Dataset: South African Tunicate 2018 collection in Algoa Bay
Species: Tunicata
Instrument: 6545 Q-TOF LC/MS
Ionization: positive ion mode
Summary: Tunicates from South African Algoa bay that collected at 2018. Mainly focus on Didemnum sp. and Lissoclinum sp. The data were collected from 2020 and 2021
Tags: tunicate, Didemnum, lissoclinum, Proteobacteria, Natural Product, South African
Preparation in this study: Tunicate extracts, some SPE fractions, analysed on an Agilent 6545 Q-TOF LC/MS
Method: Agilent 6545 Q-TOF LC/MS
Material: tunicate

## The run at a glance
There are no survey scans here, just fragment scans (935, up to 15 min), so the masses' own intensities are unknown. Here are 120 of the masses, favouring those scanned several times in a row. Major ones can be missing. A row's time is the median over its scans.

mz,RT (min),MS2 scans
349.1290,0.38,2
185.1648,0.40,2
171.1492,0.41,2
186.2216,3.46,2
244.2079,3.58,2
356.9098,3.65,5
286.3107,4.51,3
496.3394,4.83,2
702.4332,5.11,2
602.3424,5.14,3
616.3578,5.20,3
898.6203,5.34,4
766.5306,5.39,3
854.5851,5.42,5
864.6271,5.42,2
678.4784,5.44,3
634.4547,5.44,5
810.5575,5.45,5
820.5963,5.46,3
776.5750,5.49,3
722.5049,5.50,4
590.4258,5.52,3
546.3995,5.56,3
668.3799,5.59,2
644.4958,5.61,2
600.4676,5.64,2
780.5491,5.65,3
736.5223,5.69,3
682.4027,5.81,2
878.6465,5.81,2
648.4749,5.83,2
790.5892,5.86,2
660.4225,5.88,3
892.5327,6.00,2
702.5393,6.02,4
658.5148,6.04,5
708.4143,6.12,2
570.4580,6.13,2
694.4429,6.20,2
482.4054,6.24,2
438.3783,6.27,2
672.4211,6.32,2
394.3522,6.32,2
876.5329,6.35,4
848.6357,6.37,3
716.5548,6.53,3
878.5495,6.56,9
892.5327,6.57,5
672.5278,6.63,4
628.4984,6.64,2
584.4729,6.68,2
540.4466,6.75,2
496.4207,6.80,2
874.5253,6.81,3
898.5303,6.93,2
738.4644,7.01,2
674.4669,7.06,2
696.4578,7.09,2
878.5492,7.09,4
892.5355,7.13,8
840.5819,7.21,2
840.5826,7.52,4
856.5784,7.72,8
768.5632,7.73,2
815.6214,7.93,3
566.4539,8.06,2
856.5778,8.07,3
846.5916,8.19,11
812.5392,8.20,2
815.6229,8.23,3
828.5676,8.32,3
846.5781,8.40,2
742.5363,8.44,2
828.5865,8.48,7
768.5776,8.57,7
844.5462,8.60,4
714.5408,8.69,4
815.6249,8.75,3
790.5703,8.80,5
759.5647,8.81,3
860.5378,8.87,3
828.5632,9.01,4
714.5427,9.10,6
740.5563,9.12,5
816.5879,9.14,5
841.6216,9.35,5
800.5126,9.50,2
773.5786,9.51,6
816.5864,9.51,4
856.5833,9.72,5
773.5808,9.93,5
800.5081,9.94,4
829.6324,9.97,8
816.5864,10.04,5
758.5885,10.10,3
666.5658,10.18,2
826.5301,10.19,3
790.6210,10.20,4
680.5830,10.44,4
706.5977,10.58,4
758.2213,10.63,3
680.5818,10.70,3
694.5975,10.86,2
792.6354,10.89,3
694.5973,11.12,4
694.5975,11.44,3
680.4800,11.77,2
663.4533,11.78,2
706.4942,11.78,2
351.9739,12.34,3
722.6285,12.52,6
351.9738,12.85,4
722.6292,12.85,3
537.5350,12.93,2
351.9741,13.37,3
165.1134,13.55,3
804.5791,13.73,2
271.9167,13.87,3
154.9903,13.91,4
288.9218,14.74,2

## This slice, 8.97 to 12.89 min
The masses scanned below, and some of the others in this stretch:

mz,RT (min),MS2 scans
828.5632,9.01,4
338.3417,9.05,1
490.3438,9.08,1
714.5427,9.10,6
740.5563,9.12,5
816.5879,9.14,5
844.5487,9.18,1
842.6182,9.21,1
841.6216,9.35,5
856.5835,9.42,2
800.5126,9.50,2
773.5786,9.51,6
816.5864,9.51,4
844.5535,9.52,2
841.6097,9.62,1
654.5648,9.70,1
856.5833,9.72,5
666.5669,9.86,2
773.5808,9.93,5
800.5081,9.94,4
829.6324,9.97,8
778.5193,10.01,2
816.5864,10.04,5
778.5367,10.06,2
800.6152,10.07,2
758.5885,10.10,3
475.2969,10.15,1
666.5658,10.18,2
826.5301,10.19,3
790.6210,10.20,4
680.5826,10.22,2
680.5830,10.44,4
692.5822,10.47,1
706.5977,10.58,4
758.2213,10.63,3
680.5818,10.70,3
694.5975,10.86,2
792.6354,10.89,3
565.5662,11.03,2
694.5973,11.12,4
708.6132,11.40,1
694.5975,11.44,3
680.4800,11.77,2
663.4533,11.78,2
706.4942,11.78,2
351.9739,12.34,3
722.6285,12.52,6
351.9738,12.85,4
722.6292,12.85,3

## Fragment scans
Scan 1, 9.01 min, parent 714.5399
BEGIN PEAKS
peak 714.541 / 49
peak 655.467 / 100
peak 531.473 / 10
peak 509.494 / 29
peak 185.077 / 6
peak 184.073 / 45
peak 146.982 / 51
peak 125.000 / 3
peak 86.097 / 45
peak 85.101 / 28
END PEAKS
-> [M+Na]+ of LPC 30:0, C38H78NO7P.
Peak formulas, by exact mass:
- 85.101: C6H13+
- 86.097: C5H12N+
- 146.982: C2H5NaO4P+
- 509.494: C33H65O3+
- 531.473: C33H64NaO3+ (loss of C5H14NO4P)
- 655.467: C35H69NaO7P+ (loss of C3H9N)
- 714.541: C38H78NNaO7P+ precursor

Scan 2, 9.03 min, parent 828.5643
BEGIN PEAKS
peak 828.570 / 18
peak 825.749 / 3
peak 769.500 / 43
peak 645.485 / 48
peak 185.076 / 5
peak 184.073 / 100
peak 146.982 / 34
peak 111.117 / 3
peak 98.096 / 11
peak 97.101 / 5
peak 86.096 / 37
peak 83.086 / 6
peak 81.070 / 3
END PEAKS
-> Small ions: 98.096 C6H12N+, 86.096 C5H12N+, 83.086 C6H11+.

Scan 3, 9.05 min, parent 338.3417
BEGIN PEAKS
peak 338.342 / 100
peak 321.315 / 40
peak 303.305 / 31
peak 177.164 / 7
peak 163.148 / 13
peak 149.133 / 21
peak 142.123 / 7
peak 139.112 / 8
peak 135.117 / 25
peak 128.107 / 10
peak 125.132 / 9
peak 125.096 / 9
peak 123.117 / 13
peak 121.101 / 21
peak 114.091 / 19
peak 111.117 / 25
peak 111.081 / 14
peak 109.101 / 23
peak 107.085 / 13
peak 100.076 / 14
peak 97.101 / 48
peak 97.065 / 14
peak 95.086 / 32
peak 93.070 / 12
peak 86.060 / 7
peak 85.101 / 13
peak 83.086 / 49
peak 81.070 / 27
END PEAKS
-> Likely formula C22H43NO ([M+H]+, ion C22H44NO+). Likely class: Fatty Acyls.
Peak formulas, by exact mass:
- 81.070: C6H9+
- 83.086: C6H11+
- 85.101: C6H13+
- 86.060: C4H8NO+
- 93.070: C7H9+
- 95.086: C7H11+
- 97.065: C6H9O+
- 97.101: C7H13+
- 100.076: C5H10NO+
- 107.085: C8H11+
- 109.101: C8H13+
- 111.081: C7H11O+
- 111.117: C8H15+
- 114.091: C6H12NO+
- 121.101: C9H13+
- 123.117: C9H15+
- 125.096: C8H13O+
- 125.132: C9H17+
- 128.107: C7H14NO+
- 135.117: C10H15+
- 139.112: C9H15O+ (loss of C13H29N)
- 142.123: C8H16NO+ (loss of C14H28)
- 149.133: C11H17+
- 163.148: C12H19+
- 177.164: C13H21+
- 303.305: C22H39+ (loss of H2O + NH3)
- 321.315: C22H41O+ (loss of NH3)
- 338.342: C22H44NO+ precursor

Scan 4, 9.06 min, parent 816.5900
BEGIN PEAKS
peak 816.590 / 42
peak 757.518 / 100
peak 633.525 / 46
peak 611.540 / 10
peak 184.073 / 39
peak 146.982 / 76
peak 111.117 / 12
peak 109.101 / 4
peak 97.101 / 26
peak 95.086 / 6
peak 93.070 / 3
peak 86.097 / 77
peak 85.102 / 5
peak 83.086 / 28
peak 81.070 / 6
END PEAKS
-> Precursor loses C3H9N to 757.518. Small ions: 111.117 C8H15+, 97.101 C7H13+, 95.086 C7H11+, 86.097 C5H12N+, 85.102 C6H13+, 83.086 C6H11+, 81.070 C6H9+.

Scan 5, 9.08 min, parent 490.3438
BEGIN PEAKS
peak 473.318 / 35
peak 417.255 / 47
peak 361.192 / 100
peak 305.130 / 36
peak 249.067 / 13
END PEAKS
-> Tentative composition C29H49NO3P+. Likely class: Benzene and substituted derivatives.
Peak formulas, by exact mass:
- 249.067: C13H14O3P+
- 305.130: C17H22O3P+ (loss of C12H27N)
- 361.192: C21H30O3P+ (loss of C8H19N)
- 417.255: C25H38O3P+ (loss of C4H11N)
- 473.318: C29H46O3P+ (loss of NH3)

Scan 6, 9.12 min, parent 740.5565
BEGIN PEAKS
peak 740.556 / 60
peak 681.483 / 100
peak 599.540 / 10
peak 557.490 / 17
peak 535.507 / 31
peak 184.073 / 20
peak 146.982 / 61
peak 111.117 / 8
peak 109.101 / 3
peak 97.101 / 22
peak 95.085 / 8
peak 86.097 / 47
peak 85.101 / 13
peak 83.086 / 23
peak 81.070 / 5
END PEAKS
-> Tentative composition C40H80NNaO7P+. Likely class: Glycerophospholipids.
Peak formulas, by exact mass:
- 81.070: C6H9+
- 83.086: C6H11+
- 85.101: C6H13+
- 86.097: C5H12N+
- 95.085: C7H11+
- 97.101: C7H13+
- 111.117: C8H15+
- 146.982: C2H5NaO4P+
- 681.483: C37H71NaO7P+ (loss of C3H9N)
- 740.556: C40H80NNaO7P+ precursor

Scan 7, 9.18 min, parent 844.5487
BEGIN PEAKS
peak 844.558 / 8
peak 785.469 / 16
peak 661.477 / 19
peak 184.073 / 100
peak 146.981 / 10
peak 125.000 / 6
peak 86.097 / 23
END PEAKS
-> Tentative composition C46H80NNaO9P+.
Peak formulas, by exact mass:
- 86.097: C5H12N+
- 146.981: C2H5NaO4P+

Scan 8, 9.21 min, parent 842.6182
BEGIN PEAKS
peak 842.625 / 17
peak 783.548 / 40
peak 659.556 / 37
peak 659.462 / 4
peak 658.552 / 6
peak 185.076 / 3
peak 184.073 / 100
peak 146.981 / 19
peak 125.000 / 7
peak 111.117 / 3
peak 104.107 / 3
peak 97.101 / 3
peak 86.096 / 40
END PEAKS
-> Tentative composition C48H87N2NaO6P+. The selected precursor is its M+1 isotope peak.

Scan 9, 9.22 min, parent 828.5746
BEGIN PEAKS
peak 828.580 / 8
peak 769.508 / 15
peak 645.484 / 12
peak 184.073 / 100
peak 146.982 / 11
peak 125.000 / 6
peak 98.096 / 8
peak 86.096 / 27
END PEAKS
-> Small ions: 98.096 C6H12N+, 86.096 C5H12N+.

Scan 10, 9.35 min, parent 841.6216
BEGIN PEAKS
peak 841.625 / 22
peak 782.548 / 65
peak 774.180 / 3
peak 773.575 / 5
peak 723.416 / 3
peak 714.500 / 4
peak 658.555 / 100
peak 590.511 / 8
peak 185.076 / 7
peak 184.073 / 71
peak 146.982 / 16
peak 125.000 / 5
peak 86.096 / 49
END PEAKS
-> Probably SM 43:6;O2, C48H87N2O6P, as [M+Na]+.
Peak formulas, by exact mass:
- 86.096: C5H12N+
- 146.982: C2H5NaO4P+
- 782.548: C45H78NNaO6P+ (loss of C3H9N)
- 841.625: C48H87N2NaO6P+ precursor

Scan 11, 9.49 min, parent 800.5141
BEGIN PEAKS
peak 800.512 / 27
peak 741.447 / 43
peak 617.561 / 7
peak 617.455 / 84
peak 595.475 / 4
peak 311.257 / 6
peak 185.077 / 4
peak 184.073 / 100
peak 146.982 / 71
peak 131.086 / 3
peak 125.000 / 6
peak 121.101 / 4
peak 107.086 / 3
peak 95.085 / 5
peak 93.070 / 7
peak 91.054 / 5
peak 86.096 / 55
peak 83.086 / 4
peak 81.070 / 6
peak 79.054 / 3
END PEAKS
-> Small ions: 95.085 C7H11+, 93.070 C7H9+, 91.054 C7H7+, 86.096 C5H12N+, 81.070 C6H9+.

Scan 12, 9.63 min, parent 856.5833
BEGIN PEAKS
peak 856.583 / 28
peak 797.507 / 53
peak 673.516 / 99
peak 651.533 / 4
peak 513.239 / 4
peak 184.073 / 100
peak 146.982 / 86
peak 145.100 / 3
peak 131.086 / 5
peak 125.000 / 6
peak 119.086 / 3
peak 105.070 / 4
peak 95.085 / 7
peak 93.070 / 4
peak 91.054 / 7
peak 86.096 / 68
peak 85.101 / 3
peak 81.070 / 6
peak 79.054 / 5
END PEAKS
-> The ion is C48H84NNaO8P+. Likely class: Glycerophospholipids.
Peak formulas, by exact mass:
- 79.054: C6H7+
- 81.070: C6H9+
- 86.096: C5H12N+
- 91.054: C7H7+
- 93.070: C7H9+
- 95.085: C7H11+
- 105.070: C8H9+
- 131.086: C10H11+
- 146.982: C2H5NaO4P+
- 797.507: C45H75NaO8P+ (loss of C3H9N)
- 856.583: C48H84NNaO8P+ precursor

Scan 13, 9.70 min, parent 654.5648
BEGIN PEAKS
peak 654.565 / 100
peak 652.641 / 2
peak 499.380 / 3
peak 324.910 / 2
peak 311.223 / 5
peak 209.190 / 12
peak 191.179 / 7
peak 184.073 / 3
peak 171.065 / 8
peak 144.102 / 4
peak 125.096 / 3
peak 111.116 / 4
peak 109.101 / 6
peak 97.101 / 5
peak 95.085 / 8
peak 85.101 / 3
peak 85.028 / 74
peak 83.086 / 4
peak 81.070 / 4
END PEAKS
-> Tentative formulas, best first: C39H76NO6+, score 0.68. Under C39H76NO6+: fragment formulas: 209.190 C14H25O+, 191.179 C14H23+, 171.065 C8H11O4+, 111.116 C8H15+, 109.101 C8H13+, 97.101 C7H13+, 95.085 C7H11+, 85.028 C4H5O2+, 83.086 C6H11+, 81.070 C6H9+.

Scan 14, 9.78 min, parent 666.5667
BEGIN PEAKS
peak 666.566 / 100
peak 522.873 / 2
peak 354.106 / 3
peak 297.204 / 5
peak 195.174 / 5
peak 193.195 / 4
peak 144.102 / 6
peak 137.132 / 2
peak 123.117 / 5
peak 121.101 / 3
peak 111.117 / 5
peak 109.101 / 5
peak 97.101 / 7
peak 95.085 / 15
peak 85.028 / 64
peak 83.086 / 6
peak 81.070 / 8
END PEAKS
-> Precursor ion composition C40H76NO6+; no structure assigned.
Peak formulas, by exact mass:
- 81.070: C6H9+
- 83.086: C6H11+
- 85.028: C4H5O2+
- 95.085: C7H11+
- 97.101: C7H13+
- 109.101: C8H13+
- 111.117: C8H15+
- 121.101: C9H13+
- 123.117: C9H15+
- 193.195: C14H25+
- 195.174: C13H23O+
- 666.566: C40H76NO6+ precursor

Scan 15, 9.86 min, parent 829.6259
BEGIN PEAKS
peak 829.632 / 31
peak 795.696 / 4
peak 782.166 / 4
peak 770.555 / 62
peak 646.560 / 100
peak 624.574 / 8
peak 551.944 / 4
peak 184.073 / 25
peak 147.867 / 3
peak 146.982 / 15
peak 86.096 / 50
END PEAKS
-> Precursor loses C3H9N to 770.555. Small ions: 86.096 C5H12N+.

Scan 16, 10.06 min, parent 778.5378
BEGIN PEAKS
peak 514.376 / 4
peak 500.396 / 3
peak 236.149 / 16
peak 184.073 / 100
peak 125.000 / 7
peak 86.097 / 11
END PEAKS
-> PC 36:6, C44H76NO8P, [M+H]+; phosphatidylcholine by its class-specific fragments. Sum composition; the individual chains are not resolved.
Peak formulas, by exact mass:
- 86.097: C5H12N+
- 125.000: C2H6O4P+
- 236.149: C10H22NO5+

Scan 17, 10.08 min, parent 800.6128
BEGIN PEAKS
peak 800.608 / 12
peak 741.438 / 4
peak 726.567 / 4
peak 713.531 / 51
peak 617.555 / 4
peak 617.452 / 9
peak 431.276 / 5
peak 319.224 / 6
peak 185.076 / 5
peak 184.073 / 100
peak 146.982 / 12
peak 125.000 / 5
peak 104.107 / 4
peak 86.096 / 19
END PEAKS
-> Likely formula C45H86NO8P ([M+H]+, ion C45H87NO8P+). Likely class: Glycerophospholipids.
Peak formulas, by exact mass:
- 86.096: C5H12N+
- 104.107: C5H14NO+
- 125.000: C2H6O4P+
- 431.276: C19H44O8P+
- 617.452: C34H66O7P+ (loss of C11H21NO)
- 800.608: C45H87NO8P+ precursor

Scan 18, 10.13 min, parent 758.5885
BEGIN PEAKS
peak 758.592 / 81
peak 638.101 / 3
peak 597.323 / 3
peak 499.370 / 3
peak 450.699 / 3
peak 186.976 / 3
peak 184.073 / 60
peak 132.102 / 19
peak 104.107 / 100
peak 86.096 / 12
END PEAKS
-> Small ions: 132.102 C6H14NO2+, 104.107 C5H14NO+, 86.096 C5H12N+. Possible markers: 104.107 (choline).

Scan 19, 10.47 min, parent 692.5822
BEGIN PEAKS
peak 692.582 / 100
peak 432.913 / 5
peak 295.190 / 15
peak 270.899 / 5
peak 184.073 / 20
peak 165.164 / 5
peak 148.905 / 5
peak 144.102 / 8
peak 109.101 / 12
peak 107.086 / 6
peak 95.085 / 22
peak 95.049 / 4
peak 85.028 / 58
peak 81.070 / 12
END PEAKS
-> Small ions: 165.164 C12H21+, 109.101 C8H13+, 107.086 C8H11+, 95.085 C7H11+, 85.028 C4H5O2+, 81.070 C6H9+.

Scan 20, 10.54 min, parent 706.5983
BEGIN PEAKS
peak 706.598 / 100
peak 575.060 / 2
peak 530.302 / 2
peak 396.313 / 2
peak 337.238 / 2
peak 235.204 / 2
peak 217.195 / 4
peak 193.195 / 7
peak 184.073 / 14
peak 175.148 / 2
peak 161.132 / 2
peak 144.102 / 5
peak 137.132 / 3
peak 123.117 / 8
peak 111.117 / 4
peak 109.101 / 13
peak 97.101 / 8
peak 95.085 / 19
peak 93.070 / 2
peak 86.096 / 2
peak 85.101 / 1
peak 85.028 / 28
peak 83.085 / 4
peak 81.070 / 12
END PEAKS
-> Small ions: 161.132 C12H17+, 144.102 C7H14NO2+, 137.132 C10H17+, 123.117 C9H15+, 111.117 C8H15+, 109.101 C8H13+, 97.101 C7H13+, 95.085 C7H11+, 93.070 C7H9+, 86.096 C5H12N+, 85.101 C6H13+, 85.028 C4H5O2+, 83.085 C6H11+, 81.070 C6H9+.

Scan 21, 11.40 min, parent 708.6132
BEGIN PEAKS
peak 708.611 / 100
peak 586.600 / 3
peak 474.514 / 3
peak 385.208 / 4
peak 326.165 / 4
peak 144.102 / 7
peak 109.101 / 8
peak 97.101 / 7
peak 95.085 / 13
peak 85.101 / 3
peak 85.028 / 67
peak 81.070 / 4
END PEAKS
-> Tentative formulas, best first: C43H82NO6+, score 0.86. Under C43H82NO6+: fragment formulas: 109.101 C8H13+, 97.101 C7H13+, 95.085 C7H11+, 85.101 C6H13+, 85.028 C4H5O2+, 81.070 C6H9+.

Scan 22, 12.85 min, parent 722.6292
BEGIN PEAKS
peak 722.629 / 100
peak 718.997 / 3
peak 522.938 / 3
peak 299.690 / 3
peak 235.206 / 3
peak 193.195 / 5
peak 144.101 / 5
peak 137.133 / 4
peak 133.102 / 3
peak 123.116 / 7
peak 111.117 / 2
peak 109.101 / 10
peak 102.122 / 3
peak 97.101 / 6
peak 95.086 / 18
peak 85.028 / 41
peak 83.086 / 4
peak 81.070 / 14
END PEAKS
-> Formula only (level 4): ion C44H84NO6+; adduct uncertain.
Peak formulas, by exact mass:
- 81.070: C6H9+
- 83.086: C6H11+
- 85.028: C4H5O2+
- 95.086: C7H11+
- 97.101: C7H13+
- 109.101: C8H13+
- 111.117: C8H15+
- 123.116: C9H15+
- 133.102: C10H13+
- 137.133: C10H17+
- 193.195: C14H25+
- 235.206: C16H27O+
- 722.629: C44H84NO6+ precursor

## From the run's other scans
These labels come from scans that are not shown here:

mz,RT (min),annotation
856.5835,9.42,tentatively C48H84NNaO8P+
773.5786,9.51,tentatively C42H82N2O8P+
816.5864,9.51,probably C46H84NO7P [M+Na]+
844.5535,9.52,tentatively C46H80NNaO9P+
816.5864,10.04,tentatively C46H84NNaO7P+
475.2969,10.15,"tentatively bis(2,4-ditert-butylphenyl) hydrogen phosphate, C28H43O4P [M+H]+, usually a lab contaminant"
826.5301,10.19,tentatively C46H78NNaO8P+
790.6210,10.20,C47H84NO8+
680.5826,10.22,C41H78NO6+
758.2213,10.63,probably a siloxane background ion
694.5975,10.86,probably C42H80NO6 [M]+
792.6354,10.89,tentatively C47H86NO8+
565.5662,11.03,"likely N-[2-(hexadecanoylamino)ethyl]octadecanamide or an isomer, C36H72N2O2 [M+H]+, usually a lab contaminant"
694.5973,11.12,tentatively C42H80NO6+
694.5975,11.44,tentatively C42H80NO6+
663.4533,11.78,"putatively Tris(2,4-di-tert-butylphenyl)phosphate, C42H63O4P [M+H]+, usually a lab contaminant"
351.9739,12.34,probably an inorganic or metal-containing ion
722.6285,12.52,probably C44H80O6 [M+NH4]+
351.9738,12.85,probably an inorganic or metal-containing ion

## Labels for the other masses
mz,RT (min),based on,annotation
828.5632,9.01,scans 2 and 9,unlabelled
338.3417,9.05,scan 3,probably C22H43NO [M+H]+
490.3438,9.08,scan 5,tentatively C29H49NO3P+
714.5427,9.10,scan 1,"LPC 30:0, C38H78NO7P [M+Na]+"
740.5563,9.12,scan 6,tentatively C40H80NNaO7P+
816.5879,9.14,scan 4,unlabelled
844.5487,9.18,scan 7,tentatively C46H80NNaO9P+
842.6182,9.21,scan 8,perhaps an isotope peak of C48H87N2NaO6P+
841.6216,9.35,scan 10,"likely SM 43:6;O2, C48H87N2O6P [M+Na]+"
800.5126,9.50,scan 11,unlabelled
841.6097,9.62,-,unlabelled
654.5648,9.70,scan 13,unlabelled
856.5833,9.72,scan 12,C48H84NNaO8P+
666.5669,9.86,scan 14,C40H76NO6+
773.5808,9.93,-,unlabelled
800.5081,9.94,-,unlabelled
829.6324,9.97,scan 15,unlabelled
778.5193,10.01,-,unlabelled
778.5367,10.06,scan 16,"PC 36:6, C44H76NO8P [M+H]+"
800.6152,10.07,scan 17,probably C45H86NO8P [M+H]+
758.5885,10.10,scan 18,unlabelled
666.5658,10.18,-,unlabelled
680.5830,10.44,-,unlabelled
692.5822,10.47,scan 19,unlabelled
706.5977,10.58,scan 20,unlabelled
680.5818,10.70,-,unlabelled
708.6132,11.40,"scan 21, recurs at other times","unlabelled (perhaps background, or a peak's tail)"
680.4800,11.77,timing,"probably [M+NH4]+ of the molecule that gives 663.4533 (putatively Tris(2,4-di-tert-butylphenyl)phosphate), usually a lab contaminant"
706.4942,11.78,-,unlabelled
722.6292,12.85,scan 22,C44H84NO6+

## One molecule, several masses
- At 11.78 min, 2 masses probably come from one molecule, putatively Tris(2,4-di-tert-butylphenyl)phosphate (C42H63O4P), usually a lab contaminant: 663.4533 [M+H]+ and 680.4800 [M+NH4]+.